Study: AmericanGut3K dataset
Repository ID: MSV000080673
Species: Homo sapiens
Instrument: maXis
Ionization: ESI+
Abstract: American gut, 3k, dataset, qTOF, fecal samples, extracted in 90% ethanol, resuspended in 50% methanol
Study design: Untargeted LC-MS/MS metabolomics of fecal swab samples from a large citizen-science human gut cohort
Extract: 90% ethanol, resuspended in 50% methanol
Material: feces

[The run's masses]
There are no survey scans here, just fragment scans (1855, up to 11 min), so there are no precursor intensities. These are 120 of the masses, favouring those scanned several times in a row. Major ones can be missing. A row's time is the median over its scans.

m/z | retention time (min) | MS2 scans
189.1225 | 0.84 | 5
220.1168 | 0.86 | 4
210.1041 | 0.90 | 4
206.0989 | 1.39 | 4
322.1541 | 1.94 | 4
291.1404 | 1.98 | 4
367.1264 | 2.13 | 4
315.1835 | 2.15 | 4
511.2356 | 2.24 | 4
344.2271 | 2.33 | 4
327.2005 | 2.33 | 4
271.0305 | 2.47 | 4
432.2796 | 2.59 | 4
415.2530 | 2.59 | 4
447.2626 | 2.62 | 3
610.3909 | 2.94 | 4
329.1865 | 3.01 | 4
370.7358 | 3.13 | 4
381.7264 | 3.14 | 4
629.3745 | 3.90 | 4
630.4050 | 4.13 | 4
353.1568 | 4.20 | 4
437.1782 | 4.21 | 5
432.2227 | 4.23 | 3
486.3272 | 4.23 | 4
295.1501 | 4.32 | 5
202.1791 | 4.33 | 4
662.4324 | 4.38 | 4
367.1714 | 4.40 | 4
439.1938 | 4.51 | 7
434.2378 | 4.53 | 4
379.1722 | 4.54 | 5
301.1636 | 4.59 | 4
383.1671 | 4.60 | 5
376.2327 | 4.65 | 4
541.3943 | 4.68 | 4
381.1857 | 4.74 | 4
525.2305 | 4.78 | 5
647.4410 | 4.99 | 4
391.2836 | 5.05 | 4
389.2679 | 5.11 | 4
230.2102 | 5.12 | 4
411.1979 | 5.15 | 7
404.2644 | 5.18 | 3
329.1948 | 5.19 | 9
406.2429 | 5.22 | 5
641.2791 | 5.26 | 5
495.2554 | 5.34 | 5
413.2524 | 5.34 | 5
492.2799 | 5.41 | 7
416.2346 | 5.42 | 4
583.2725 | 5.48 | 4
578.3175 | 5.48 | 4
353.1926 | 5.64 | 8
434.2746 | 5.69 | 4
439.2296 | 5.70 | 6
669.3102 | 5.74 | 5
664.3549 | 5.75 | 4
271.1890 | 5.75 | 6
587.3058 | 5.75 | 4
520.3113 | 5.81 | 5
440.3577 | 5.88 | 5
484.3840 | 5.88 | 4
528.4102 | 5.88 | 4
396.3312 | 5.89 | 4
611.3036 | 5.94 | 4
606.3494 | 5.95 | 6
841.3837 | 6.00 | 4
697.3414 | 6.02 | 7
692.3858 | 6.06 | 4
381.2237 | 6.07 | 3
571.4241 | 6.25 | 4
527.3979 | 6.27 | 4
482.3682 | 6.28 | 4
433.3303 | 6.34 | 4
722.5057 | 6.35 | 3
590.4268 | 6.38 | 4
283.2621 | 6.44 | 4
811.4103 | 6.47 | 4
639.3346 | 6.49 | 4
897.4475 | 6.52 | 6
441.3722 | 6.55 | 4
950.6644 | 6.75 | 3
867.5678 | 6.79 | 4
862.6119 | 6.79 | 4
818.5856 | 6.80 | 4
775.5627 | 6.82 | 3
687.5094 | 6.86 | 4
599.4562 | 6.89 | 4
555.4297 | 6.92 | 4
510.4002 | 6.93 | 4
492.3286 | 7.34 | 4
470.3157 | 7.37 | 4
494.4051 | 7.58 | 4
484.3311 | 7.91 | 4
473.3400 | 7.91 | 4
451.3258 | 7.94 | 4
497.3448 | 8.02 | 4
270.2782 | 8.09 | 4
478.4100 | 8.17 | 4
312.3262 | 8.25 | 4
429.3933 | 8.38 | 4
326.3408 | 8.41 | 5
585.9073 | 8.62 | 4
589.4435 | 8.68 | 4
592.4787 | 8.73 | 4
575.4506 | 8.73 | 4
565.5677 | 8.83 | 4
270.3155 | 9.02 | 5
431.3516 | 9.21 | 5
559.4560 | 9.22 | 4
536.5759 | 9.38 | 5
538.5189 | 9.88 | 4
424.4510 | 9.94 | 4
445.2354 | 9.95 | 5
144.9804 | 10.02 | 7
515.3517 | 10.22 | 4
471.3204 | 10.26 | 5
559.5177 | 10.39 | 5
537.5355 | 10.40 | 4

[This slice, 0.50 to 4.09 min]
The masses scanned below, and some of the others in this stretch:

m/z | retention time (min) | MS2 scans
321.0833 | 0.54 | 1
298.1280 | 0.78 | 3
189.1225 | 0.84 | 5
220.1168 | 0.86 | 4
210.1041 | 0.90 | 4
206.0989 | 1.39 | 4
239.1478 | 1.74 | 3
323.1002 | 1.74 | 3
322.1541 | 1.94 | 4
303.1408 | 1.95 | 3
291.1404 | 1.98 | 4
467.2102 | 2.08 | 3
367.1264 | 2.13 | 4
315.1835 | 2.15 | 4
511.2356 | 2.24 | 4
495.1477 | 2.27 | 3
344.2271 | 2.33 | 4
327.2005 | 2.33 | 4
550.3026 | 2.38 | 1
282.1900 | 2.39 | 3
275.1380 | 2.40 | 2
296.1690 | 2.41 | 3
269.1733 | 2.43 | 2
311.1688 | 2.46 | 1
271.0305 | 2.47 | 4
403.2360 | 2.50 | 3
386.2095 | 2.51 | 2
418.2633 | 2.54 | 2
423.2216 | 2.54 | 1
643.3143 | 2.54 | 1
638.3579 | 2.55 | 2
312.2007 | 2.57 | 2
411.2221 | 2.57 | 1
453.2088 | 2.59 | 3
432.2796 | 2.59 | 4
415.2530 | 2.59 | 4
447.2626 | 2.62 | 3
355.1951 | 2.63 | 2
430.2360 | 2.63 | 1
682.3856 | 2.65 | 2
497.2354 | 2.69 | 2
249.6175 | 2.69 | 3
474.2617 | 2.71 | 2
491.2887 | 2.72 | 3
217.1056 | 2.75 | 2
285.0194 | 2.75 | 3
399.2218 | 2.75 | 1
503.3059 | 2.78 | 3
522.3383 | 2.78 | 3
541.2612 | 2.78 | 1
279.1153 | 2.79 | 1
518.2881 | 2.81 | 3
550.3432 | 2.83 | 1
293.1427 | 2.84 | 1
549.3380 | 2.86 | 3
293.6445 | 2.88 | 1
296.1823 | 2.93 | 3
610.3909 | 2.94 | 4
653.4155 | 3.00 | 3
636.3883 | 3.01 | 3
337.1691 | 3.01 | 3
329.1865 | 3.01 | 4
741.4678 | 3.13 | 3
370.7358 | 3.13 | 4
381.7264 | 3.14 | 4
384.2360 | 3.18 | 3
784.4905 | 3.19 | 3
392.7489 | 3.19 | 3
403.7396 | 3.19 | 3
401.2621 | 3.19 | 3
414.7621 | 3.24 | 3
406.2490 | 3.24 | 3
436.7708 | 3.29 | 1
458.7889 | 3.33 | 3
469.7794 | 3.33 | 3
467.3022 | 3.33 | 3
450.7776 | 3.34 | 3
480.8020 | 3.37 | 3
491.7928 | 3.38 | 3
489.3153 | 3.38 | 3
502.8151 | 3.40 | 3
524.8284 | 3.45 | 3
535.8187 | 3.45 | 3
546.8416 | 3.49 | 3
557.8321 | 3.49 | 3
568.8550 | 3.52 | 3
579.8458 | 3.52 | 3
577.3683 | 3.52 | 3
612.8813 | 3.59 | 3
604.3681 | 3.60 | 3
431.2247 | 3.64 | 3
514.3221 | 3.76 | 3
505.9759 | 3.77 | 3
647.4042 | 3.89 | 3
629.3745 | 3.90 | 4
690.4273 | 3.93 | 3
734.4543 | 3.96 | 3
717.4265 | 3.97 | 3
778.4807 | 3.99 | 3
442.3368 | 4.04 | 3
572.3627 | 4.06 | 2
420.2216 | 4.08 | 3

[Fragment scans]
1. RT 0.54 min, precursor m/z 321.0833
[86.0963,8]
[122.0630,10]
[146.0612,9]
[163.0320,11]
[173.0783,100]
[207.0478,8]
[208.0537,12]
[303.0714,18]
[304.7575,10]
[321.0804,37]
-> Mass differences fit H2O to 303.0714. By mass alone: 86.0963 C5H12N+. No formula scored well. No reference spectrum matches.

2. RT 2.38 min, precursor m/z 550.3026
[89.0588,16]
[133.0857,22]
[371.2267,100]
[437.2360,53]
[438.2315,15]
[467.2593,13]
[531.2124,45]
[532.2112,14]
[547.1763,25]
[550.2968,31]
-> Best ion formula, uncertain: C22H48NO14+. This scan alone may not settle the call. (p = 0.67).
Peak assignments: 438.2315: C19H36NO10+ | 437.2360: C20H37O10+ | 371.2267: C16H35O9+ | 89.0588: C4H9O2+
Candidates for C22H44O14 [M+NH4]+, with the chance of each: OCCOCCOCCOCCOCCOCCOCCOCCOC1OC(CO)C(O)C(O)C1O (in silico) 0.12 | none of these 0.88

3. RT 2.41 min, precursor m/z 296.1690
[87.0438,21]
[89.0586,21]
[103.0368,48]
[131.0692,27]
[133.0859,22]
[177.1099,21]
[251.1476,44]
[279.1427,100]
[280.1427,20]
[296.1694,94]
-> [M+NH4]+ of C12H22O7; best candidate, uncertain: 1,4,7,10,13,16-hexaoxacyclooctadecan-2-one, O=C1COCCOCCOCCOCCOCCO1. (p = 0.50).
Peak assignments: 296.1694: precursor | 279.1427: C12H23O7+ loss of NH3 | 251.1476: C11H23O6+ loss of CH3NO | 131.0692: C6H11O3+ | 89.0586: C4H9O2+ | 87.0438: C4H7O2+
Candidates for C12H22O7 [M+NH4]+, with the chance of each: 1,4,7,10,13,16-hexaoxacyclooctadecan-2-one, O=C1COCCOCCOCCOCCOCCO1 0.50 | 2-(1,4,7,10,13-pentaoxacyclopentadec-2-yl)acetic acid, O=C(O)CC1COCCOCCOCCOCCO1 0.06 | none of these 0.44

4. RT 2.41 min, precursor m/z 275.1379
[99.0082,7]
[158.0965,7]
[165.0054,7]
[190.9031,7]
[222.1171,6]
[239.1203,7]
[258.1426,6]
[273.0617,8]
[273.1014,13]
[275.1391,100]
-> Best ion formula, uncertain: C15H19N2O3+. This scan alone may not settle the call.

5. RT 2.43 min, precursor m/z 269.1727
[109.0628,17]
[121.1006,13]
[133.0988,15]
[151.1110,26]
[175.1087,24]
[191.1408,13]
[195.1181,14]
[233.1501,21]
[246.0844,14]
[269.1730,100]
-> Best ion formula, uncertain: C13H26NaO4+.

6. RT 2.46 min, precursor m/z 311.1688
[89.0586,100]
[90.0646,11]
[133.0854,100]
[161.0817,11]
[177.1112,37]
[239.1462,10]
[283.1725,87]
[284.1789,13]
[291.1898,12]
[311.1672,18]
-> Best ion formula, uncertain: C13H27O8+. This scan alone may not settle the call. (p = 0.57).
Peak assignments: 311.1672: precursor | 89.0586: C4H9O2+
Candidates for C13H26O8 [M+H]+, with the chance of each: O=C(O)CCOCCOCCOCCOCCOCCO 0.16 | COC(=O)COCCOCCOCCOCCOCCO 0.05 | none of these 0.79

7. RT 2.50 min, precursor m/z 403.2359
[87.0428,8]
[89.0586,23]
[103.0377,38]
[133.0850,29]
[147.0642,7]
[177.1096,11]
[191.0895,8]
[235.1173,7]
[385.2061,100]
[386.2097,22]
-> Probably not a sample metabolite as such: magnesium adduct ion, MgC14H36N4O6Na+. (p = 0.73)

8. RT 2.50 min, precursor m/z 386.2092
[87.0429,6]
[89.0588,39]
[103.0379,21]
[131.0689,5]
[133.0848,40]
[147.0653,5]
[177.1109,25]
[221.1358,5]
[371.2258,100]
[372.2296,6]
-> Probably not a sample metabolite as such: magnesium adduct ion, MgC13H34N2O9+. (p = 0.74)

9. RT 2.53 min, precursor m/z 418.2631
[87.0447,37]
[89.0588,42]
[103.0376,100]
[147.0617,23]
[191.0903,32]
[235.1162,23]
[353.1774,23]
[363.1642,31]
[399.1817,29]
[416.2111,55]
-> By mass alone: 89.0588 C4H9O2+, 87.0447 C4H7O2+. No formula scored well. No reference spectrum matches.

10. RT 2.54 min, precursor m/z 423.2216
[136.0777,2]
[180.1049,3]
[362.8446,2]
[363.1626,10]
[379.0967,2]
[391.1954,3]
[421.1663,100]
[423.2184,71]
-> Best ion formula, uncertain: C26H32ClN2O+. This scan alone may not settle the call.

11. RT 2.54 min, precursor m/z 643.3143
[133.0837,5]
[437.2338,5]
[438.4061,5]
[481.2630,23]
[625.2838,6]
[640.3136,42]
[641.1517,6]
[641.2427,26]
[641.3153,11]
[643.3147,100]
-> Best ion formula, uncertain: C26H52NaO16+. This scan alone may not settle the call.

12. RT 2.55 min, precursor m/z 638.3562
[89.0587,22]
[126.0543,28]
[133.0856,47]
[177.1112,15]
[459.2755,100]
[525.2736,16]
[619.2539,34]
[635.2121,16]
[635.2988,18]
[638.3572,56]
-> Best ion formula, uncertain: C26H56NO16+. This scan alone may not settle the call.

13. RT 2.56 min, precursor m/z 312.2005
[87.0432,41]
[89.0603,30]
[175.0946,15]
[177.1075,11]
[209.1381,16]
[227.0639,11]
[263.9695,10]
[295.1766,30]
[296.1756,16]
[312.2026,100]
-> Best ion formula, uncertain: C13H30NO7+. This scan alone may not settle the call.

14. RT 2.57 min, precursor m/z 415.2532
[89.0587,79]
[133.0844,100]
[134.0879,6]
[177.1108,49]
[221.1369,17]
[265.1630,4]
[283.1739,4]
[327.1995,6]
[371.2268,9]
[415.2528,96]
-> Level 2: Nonaethylene glycol | C18H38O10 | [M+H]+ | OCCOCCOCCOCCOCCOCCOCCOCCOCCO. Belongs to Organic oxygen compounds > Organooxygen compounds.
Peak assignments: 415.2528: precursor | 371.2268: C16H35O9+ loss of C2H4O | 327.1995: C14H31O8+ loss of C4H8O2 | 283.1739: C12H27O7+ | 265.1630: C12H25O6+ | 221.1369: C10H21O5+ | 89.0587: C4H9O2+

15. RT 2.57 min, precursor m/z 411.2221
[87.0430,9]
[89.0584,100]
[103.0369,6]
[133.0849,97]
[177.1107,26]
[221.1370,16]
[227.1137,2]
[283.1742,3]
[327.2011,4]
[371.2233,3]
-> Best ion formula, uncertain: C18H35O10+. This scan alone may not settle the call. (p = 0.79).
Peak assignments: 221.1370: C10H21O5+ | 87.0430: C4H7O2+

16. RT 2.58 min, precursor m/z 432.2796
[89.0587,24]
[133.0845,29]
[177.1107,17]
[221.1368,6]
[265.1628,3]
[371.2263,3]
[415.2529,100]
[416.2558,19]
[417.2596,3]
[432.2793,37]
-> Elutes with scan 14, and together they fit one molecule, C18H38O10, as [M+H]+ there and [M+NH4]+ here. Likely Nonaethylene glycol, OCCOCCOCCOCCOCCOCCOCCOCCOCCO (C18H38O10, [M+NH4]+). (p = 0.87). Likely class: Organooxygen compounds.
Peak assignments: 432.2793: precursor | 415.2529: C18H39O10+ loss of NH3 | 221.1368: C10H21O5+ | 89.0587: C4H9O2+
Candidates for C18H38O10 [M+NH4]+, with the chance of each: Nonaethylene glycol, OCCOCCOCCOCCOCCOCCOCCOCCOCCO 0.87 | none of these 0.13

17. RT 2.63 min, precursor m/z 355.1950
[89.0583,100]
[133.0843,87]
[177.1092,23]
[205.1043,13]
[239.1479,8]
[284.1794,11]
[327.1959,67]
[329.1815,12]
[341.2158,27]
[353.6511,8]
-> Best ion formula, uncertain: C15H31O9+. This scan alone may not settle the call.

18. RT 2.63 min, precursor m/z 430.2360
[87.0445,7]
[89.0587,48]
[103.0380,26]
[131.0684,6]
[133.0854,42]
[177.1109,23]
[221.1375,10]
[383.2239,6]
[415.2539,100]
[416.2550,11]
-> By mass alone: 103.0380 C4H7O3+, 89.0587 C4H9O2+, 87.0445 C4H7O2+. No formula scored well. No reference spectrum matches.

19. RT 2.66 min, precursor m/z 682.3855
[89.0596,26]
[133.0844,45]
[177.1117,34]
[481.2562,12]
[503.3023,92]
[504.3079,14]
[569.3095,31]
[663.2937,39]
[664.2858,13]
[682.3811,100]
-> Best ion formula, uncertain: C28H60NO17+. (p = 0.58).
Peak assignments: 682.3811: precursor | 503.3023: C22H47O12+ | 89.0596: C4H9O2+

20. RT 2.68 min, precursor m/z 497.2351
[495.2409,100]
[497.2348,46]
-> Best ion formula, uncertain: C20H42KO11+. This ion alone may not settle the call. Some main peaks are unassigned, so the spectrum may be mixed.

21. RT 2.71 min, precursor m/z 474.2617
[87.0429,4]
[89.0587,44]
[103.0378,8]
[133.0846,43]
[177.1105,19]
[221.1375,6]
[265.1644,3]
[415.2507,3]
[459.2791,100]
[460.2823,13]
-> By mass alone: 103.0378 C4H7O3+, 89.0587 C4H9O2+. No formula scored well. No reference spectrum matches.

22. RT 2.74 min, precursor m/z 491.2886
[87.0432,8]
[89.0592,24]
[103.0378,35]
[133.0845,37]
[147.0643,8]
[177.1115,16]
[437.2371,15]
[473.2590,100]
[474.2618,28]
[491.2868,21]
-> Best ion formula, uncertain: C28H44O5P+. This spectrum alone may not be enough to confirm it.

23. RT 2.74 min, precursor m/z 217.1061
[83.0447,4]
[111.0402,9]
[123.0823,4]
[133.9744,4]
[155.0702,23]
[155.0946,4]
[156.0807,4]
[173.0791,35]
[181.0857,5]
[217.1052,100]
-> C9H14N4NaO+; most likely C9H14N4O as [M+Na]+. No structure assigned. (p = 0.77).
Peak assignments: 217.1052: precursor | 173.0791: C7H10N4Na+ loss of C2H4O
Candidates for C9H14N4O [M+Na]+, with the chance of each: Azimexon, CC(C)(N1CC1C#N)N1CC1C(N)=O 0.43 | none of these 0.57

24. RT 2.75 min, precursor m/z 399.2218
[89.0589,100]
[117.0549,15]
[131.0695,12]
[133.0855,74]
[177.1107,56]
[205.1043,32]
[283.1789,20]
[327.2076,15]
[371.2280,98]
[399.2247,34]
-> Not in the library, but it fragments like Nonaethylene glycol (OCCOCCOCCOCCOCCOCCOCCOCCOCCO) offset by -16.0313 = -CH4. Likely C17H34O10, observed as [M+H]+. The scaffold is a hypothesis.
Peak assignments: 399.2247: precursor | 371.2280: C16H35O9+ loss of CO | 131.0695: C6H11O3+ | 117.0549: C5H9O3+ | 89.0589: C4H9O2+

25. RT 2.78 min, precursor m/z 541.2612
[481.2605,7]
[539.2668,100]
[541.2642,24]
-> Best ion formula, uncertain: C22H46KO12+. This ion alone may not settle the call. Some main peaks are unassigned, so the spectrum may be mixed.

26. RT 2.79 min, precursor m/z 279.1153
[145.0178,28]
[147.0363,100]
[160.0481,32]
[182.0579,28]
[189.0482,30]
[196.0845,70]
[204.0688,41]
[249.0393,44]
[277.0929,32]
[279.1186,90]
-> No formula scored well. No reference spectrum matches.

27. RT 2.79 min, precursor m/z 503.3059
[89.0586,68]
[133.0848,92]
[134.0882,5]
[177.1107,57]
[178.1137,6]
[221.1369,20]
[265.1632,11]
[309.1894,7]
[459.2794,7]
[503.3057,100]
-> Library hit: undecaethylene glycol; C22H46O12; [M+H]+; OCCOCCOCCOCCOCCOCCOCCOCCOCCOCCOCCO. Class: Organooxygen compounds.
Peak assignments: 503.3057: precursor | 265.1632: C12H25O6+ | 221.1369: C10H21O5+ | 89.0586: C4H9O2+

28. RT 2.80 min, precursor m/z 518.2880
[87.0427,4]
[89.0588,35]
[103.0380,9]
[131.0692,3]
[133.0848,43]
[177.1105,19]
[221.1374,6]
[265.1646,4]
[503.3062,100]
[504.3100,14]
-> By mass alone: 103.0380 C4H7O3+, 89.0588 C4H9O2+. No formula scored well. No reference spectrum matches.

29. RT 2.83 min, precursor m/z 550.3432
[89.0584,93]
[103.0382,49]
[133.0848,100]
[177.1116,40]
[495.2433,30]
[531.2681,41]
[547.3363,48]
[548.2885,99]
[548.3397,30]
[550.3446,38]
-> Best ion formula, uncertain: C23H52NO13+. This scan alone may not settle the call. Some main peaks are unassigned, so the spectrum may be mixed.

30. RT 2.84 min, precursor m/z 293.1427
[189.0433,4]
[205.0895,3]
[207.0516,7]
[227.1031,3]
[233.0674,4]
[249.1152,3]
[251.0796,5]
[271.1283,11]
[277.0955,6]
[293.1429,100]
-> Probably not a sample metabolite as such: calcium adduct ion, CaC15H25O3+. (p = 0.55)

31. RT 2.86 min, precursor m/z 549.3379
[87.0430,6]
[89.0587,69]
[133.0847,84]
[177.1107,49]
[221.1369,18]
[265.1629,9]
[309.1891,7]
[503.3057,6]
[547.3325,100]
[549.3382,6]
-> By mass alone: 89.0587 C4H9O2+, 87.0430 C4H7O2+. No formula scored well. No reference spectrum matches.

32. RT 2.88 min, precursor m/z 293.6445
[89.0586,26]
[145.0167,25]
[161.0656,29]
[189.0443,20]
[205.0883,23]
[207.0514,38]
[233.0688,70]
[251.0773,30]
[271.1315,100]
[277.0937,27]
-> By mass alone: 89.0586 C4H9O2+. No formula scored well. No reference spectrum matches.

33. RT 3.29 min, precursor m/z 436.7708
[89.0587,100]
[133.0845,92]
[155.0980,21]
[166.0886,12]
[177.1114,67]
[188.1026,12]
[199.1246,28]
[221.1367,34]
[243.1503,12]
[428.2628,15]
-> By mass alone: 89.0587 C4H9O2+. No formula scored well. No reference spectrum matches.

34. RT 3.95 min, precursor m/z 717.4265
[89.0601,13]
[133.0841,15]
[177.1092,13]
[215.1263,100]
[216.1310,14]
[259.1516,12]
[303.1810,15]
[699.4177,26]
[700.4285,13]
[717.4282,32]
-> C33H65O16+; most likely C33H64O16 as [M+H]+. No structure assigned. (p = 0.95).
Peak assignments: 717.4282: precursor | 699.4177: C33H63O15+ loss of H2O | 303.1810: C15H27O6+ | 215.1263: C11H19O4+ | 89.0601: C4H9O2+
Candidates for C33H64O16 [M+H]+, with the chance of each: O=C(O)CCCCCCCC(=O)OCCOCCOCCOCCOCCOCCOCCOCCOCCOCCOCCOCCO (in silico) 0.21 | none of these 0.79

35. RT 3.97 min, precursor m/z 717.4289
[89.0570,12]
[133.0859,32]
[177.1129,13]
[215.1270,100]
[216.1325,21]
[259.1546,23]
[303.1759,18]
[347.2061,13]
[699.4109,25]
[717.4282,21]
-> C33H65O16+; most likely C33H64O16 as [M+H]+. No structure assigned. (p = 0.94).
Peak assignments: 717.4282: precursor | 699.4109: C33H63O15+ loss of H2O | 347.2061: C17H31O7+ | 259.1546: C13H23O5+ | 215.1270: C11H19O4+
Candidates for C33H64O16 [M+H]+, with the chance of each: O=C(O)CCCCCCCC(=O)OCCOCCOCCOCCOCCOCCOCCOCCOCCOCCOCCOCCO (in silico) 0.21 | none of these 0.79

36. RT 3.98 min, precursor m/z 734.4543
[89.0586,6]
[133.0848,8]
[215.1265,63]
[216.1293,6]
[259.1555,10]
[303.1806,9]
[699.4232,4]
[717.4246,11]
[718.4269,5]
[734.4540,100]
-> Appears at about the same time as scan 34, and the two masses fit one molecule, C33H64O16, as [M+H]+ there and [M+NH4]+ here. So this ion is probably C33H68NO16+.
Peak assignments: 734.4540: precursor | 717.4246: C33H65O16+ loss of NH3 | 303.1806: C15H27O6+ | 259.1555: C16H21NO2+• | 215.1265: C11H19O4+ | 89.0586: C4H9O2+
Candidates for C33H64O16 [M+NH4]+, with the chance of each: O=C(O)CCCCCCCC(=O)OCCOCCOCCOCCOCCOCCOCCOCCOCCOCCOCCOCCO (in silico) 0.19 | none of these 0.81

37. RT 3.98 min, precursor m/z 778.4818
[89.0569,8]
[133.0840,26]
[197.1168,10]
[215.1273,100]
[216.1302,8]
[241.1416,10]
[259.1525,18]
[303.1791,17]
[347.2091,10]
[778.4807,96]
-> C35H72NO17+; most likely C35H68O17 as [M+NH4]+. No structure assigned. (p = 0.94).
Peak assignments: 778.4807: precursor | 347.2091: C20H29NO4+• | 303.1791: C15H27O6+ | 259.1525: C13H23O5+ | 241.1416: C13H21O4+ | 215.1273: C11H19O4+ | 197.1168: C11H17O3+
Candidates for C35H68O17 [M+NH4]+, with the chance of each: O=C(O)CCCCCCCC(=O)OCCOCCOCCOCCOCCOCCOCCOCCOCCOCCOCCOCCOCCO (in silico) 0.22 | none of these 0.78

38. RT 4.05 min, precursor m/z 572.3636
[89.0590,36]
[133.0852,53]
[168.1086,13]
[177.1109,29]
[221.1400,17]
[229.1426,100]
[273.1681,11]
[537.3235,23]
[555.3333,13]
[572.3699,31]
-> C26H54NO12+; most likely C26H50O12 as [M+NH4]+. No structure assigned. (p = 0.95).
Peak assignments: 555.3333: C26H51O12+ loss of NH3 | 537.3235: C26H49O11+ loss of H2O + NH3 | 273.1681: C14H25O5+ | 229.1426: C12H21O4+ | 221.1400: C13H19NO2+• | 89.0590: C4H9O2+
Candidates for C26H50O12 [M+NH4]+, with the chance of each: O=C(O)CCCCCCCCC(=O)OCCOCCOCCOCCOCCOCCOCCOCCO (in silico) 0.17 | O=C(CCCCCCCCC(=O)OCCOCCOCCOCCO)OCCOCCOCCOCCO 0.04 | none of these 0.79

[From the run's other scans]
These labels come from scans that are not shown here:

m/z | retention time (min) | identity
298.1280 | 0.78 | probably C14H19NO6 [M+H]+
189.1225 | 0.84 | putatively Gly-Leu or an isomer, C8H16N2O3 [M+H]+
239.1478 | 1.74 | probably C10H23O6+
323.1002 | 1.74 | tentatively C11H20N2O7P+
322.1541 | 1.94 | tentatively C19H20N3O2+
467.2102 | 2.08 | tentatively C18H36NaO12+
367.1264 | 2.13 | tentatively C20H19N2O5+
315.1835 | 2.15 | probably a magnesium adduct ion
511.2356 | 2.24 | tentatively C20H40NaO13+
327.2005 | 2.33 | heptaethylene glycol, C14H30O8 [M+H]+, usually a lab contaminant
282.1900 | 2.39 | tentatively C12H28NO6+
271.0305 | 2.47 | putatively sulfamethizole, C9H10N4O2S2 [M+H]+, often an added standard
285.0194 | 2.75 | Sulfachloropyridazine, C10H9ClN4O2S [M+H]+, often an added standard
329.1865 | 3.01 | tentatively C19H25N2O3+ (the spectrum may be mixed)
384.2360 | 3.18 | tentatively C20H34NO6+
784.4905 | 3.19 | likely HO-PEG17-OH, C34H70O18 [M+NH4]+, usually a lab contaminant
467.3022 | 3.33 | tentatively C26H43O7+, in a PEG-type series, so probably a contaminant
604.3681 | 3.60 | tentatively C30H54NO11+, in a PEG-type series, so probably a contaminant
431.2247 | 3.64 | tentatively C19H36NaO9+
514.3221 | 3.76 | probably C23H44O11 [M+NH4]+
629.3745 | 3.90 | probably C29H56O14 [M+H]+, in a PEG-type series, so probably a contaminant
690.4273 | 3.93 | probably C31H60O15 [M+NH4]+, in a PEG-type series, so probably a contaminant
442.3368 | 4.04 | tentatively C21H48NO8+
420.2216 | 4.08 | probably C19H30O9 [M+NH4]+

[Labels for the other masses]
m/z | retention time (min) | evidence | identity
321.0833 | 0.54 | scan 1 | unassigned
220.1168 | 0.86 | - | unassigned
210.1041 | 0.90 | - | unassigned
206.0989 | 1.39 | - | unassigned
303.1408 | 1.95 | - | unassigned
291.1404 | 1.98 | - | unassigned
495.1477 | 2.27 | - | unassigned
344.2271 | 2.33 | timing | probably [M+NH4]+ of the molecule that gives 327.2005 (heptaethylene glycol), usually a lab contaminant
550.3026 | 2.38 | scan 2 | tentatively C22H48NO14+
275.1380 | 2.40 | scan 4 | tentatively C15H19N2O3+
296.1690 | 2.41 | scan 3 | tentatively 1,4,7,10,13,16-hexaoxacyclooctadecan-2-one, C12H22O7 [M+NH4]+, usually a lab contaminant
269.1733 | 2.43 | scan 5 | tentatively C13H26NaO4+
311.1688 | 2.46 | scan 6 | tentatively C13H27O8+
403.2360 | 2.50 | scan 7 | probably a magnesium adduct ion
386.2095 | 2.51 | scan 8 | probably a magnesium adduct ion
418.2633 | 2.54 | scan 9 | unassigned
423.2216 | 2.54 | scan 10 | tentatively C26H32ClN2O+
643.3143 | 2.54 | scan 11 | tentatively C26H52NaO16+
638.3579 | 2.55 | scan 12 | tentatively C26H56NO16+
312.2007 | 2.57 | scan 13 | tentatively C13H30NO7+
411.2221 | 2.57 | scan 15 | tentatively C18H35O10+
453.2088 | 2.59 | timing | probably [M+K]+ of the molecule that gives 415.2530 (putatively Nonaethylene glycol), usually a lab contaminant
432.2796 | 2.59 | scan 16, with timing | probably [M+NH4]+ of the molecule that gives 415.2530 (putatively Nonaethylene glycol), usually a lab contaminant
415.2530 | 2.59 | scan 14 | putatively Nonaethylene glycol, C18H38O10 [M+H]+, usually a lab contaminant
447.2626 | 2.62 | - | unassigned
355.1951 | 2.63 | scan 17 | tentatively C15H31O9+
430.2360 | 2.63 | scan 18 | unassigned
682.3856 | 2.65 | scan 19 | tentatively C28H60NO17+
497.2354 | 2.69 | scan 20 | tentatively C20H42KO11+ (the spectrum may be mixed)
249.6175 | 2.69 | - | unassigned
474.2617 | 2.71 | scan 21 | unassigned
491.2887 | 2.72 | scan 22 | tentatively C28H44O5P+
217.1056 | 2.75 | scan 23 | probably C9H14N4O [M+Na]+
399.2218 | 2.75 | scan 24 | probably C17H34O10 [M+H]+
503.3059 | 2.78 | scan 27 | putatively undecaethylene glycol, C22H46O12 [M+H]+, usually a lab contaminant
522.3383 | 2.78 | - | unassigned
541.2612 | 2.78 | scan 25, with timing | probably [M+K]+ of the molecule that gives 503.3059 (putatively undecaethylene glycol), usually a lab contaminant
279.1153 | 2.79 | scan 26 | unassigned
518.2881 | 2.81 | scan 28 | unassigned
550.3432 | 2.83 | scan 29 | tentatively C23H52NO13+ (the spectrum may be mixed)
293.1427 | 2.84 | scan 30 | probably a calcium adduct ion
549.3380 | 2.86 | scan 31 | unassigned
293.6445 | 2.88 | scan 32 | unassigned
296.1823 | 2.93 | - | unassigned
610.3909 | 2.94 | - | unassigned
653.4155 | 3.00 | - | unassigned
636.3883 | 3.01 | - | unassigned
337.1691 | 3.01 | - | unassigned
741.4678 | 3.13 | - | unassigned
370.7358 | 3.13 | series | probably a PEG-type polymer or detergent, one of a series 44.026 Da apart in neutral mass
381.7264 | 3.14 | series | probably a PEG-type polymer or detergent, one of a series 44.026 Da apart in neutral mass
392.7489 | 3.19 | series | probably a PEG-type polymer or detergent, one of a series 44.026 Da apart in neutral mass
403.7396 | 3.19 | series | probably a PEG-type polymer or detergent, one of a series 44.026 Da apart in neutral mass
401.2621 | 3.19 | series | probably a PEG-type polymer or detergent, one of a series 44.026 Da apart in neutral mass
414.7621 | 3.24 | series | probably a PEG-type polymer or detergent, one of a series 44.026 Da apart in neutral mass
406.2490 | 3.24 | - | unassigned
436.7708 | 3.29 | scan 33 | unassigned
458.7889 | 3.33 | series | probably a PEG-type polymer or detergent, one of a series 44.026 Da apart in neutral mass
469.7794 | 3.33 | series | probably a PEG-type polymer or detergent, one of a series 44.026 Da apart in neutral mass
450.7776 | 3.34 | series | probably a PEG-type polymer or detergent, one of a series 44.026 Da apart in neutral mass
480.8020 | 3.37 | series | probably a PEG-type polymer or detergent, one of a series 44.026 Da apart in neutral mass
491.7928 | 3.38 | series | probably a PEG-type polymer or detergent, one of a series 44.026 Da apart in neutral mass
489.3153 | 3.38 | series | probably a PEG-type polymer or detergent, one of a series 44.026 Da apart in neutral mass
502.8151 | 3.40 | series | probably a PEG-type polymer or detergent, one of a series 44.026 Da apart in neutral mass
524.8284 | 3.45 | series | probably a PEG-type polymer or detergent, one of a series 44.026 Da apart in neutral mass
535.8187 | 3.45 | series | probably a PEG-type polymer or detergent, one of a series 44.026 Da apart in neutral mass
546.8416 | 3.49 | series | probably a PEG-type polymer or detergent, one of a series 44.026 Da apart in neutral mass
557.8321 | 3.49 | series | probably a PEG-type polymer or detergent, one of a series 44.026 Da apart in neutral mass
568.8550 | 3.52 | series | probably a PEG-type polymer or detergent, one of a series 44.026 Da apart in neutral mass
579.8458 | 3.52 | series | probably a PEG-type polymer or detergent, one of a series 44.026 Da apart in neutral mass
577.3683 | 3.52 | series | probably a PEG-type polymer or detergent, one of a series 44.026 Da apart in neutral mass
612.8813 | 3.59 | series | probably a PEG-type polymer or detergent, one of a series 44.026 Da apart in neutral mass
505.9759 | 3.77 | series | probably a PEG-type polymer or detergent, one of a series 44.026 Da apart in neutral mass
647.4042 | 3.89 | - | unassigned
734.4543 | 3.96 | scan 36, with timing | probably [M+NH4]+ of the molecule that gives 717.4265 (C33H64O16), in a PEG-type series, so probably a contaminant
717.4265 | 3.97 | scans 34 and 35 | probably C33H64O16 [M+H]+, in a PEG-type series, so probably a contaminant
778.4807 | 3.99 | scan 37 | probably C35H68O17 [M+NH4]+, in a PEG-type series, so probably a contaminant
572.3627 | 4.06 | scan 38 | probably C26H50O12 [M+NH4]+, in a PEG-type series, so probably a contaminant

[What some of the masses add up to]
- At 2.33 min, 2 masses probably come from one molecule, heptaethylene glycol (C14H30O8), usually a lab contaminant: 327.2005 [M+H]+ and 344.2271 [M+NH4]+.
- At 2.59 min, 3 masses probably come from one molecule, putatively Nonaethylene glycol (C18H38O10), usually a lab contaminant: 415.2530 [M+H]+, 432.2796 [M+NH4]+ and 453.2088 [M+K]+.
- At 2.78 min, 2 masses probably come from one molecule, putatively undecaethylene glycol (C22H46O12), usually a lab contaminant: 503.3059 [M+H]+ and 541.2612 [M+K]+.
- At 3.97 min, 2 masses probably come from one molecule, C33H64O16, in a PEG-type series, so probably a contaminant: 717.4265 [M+H]+ and 734.4543 [M+NH4]+.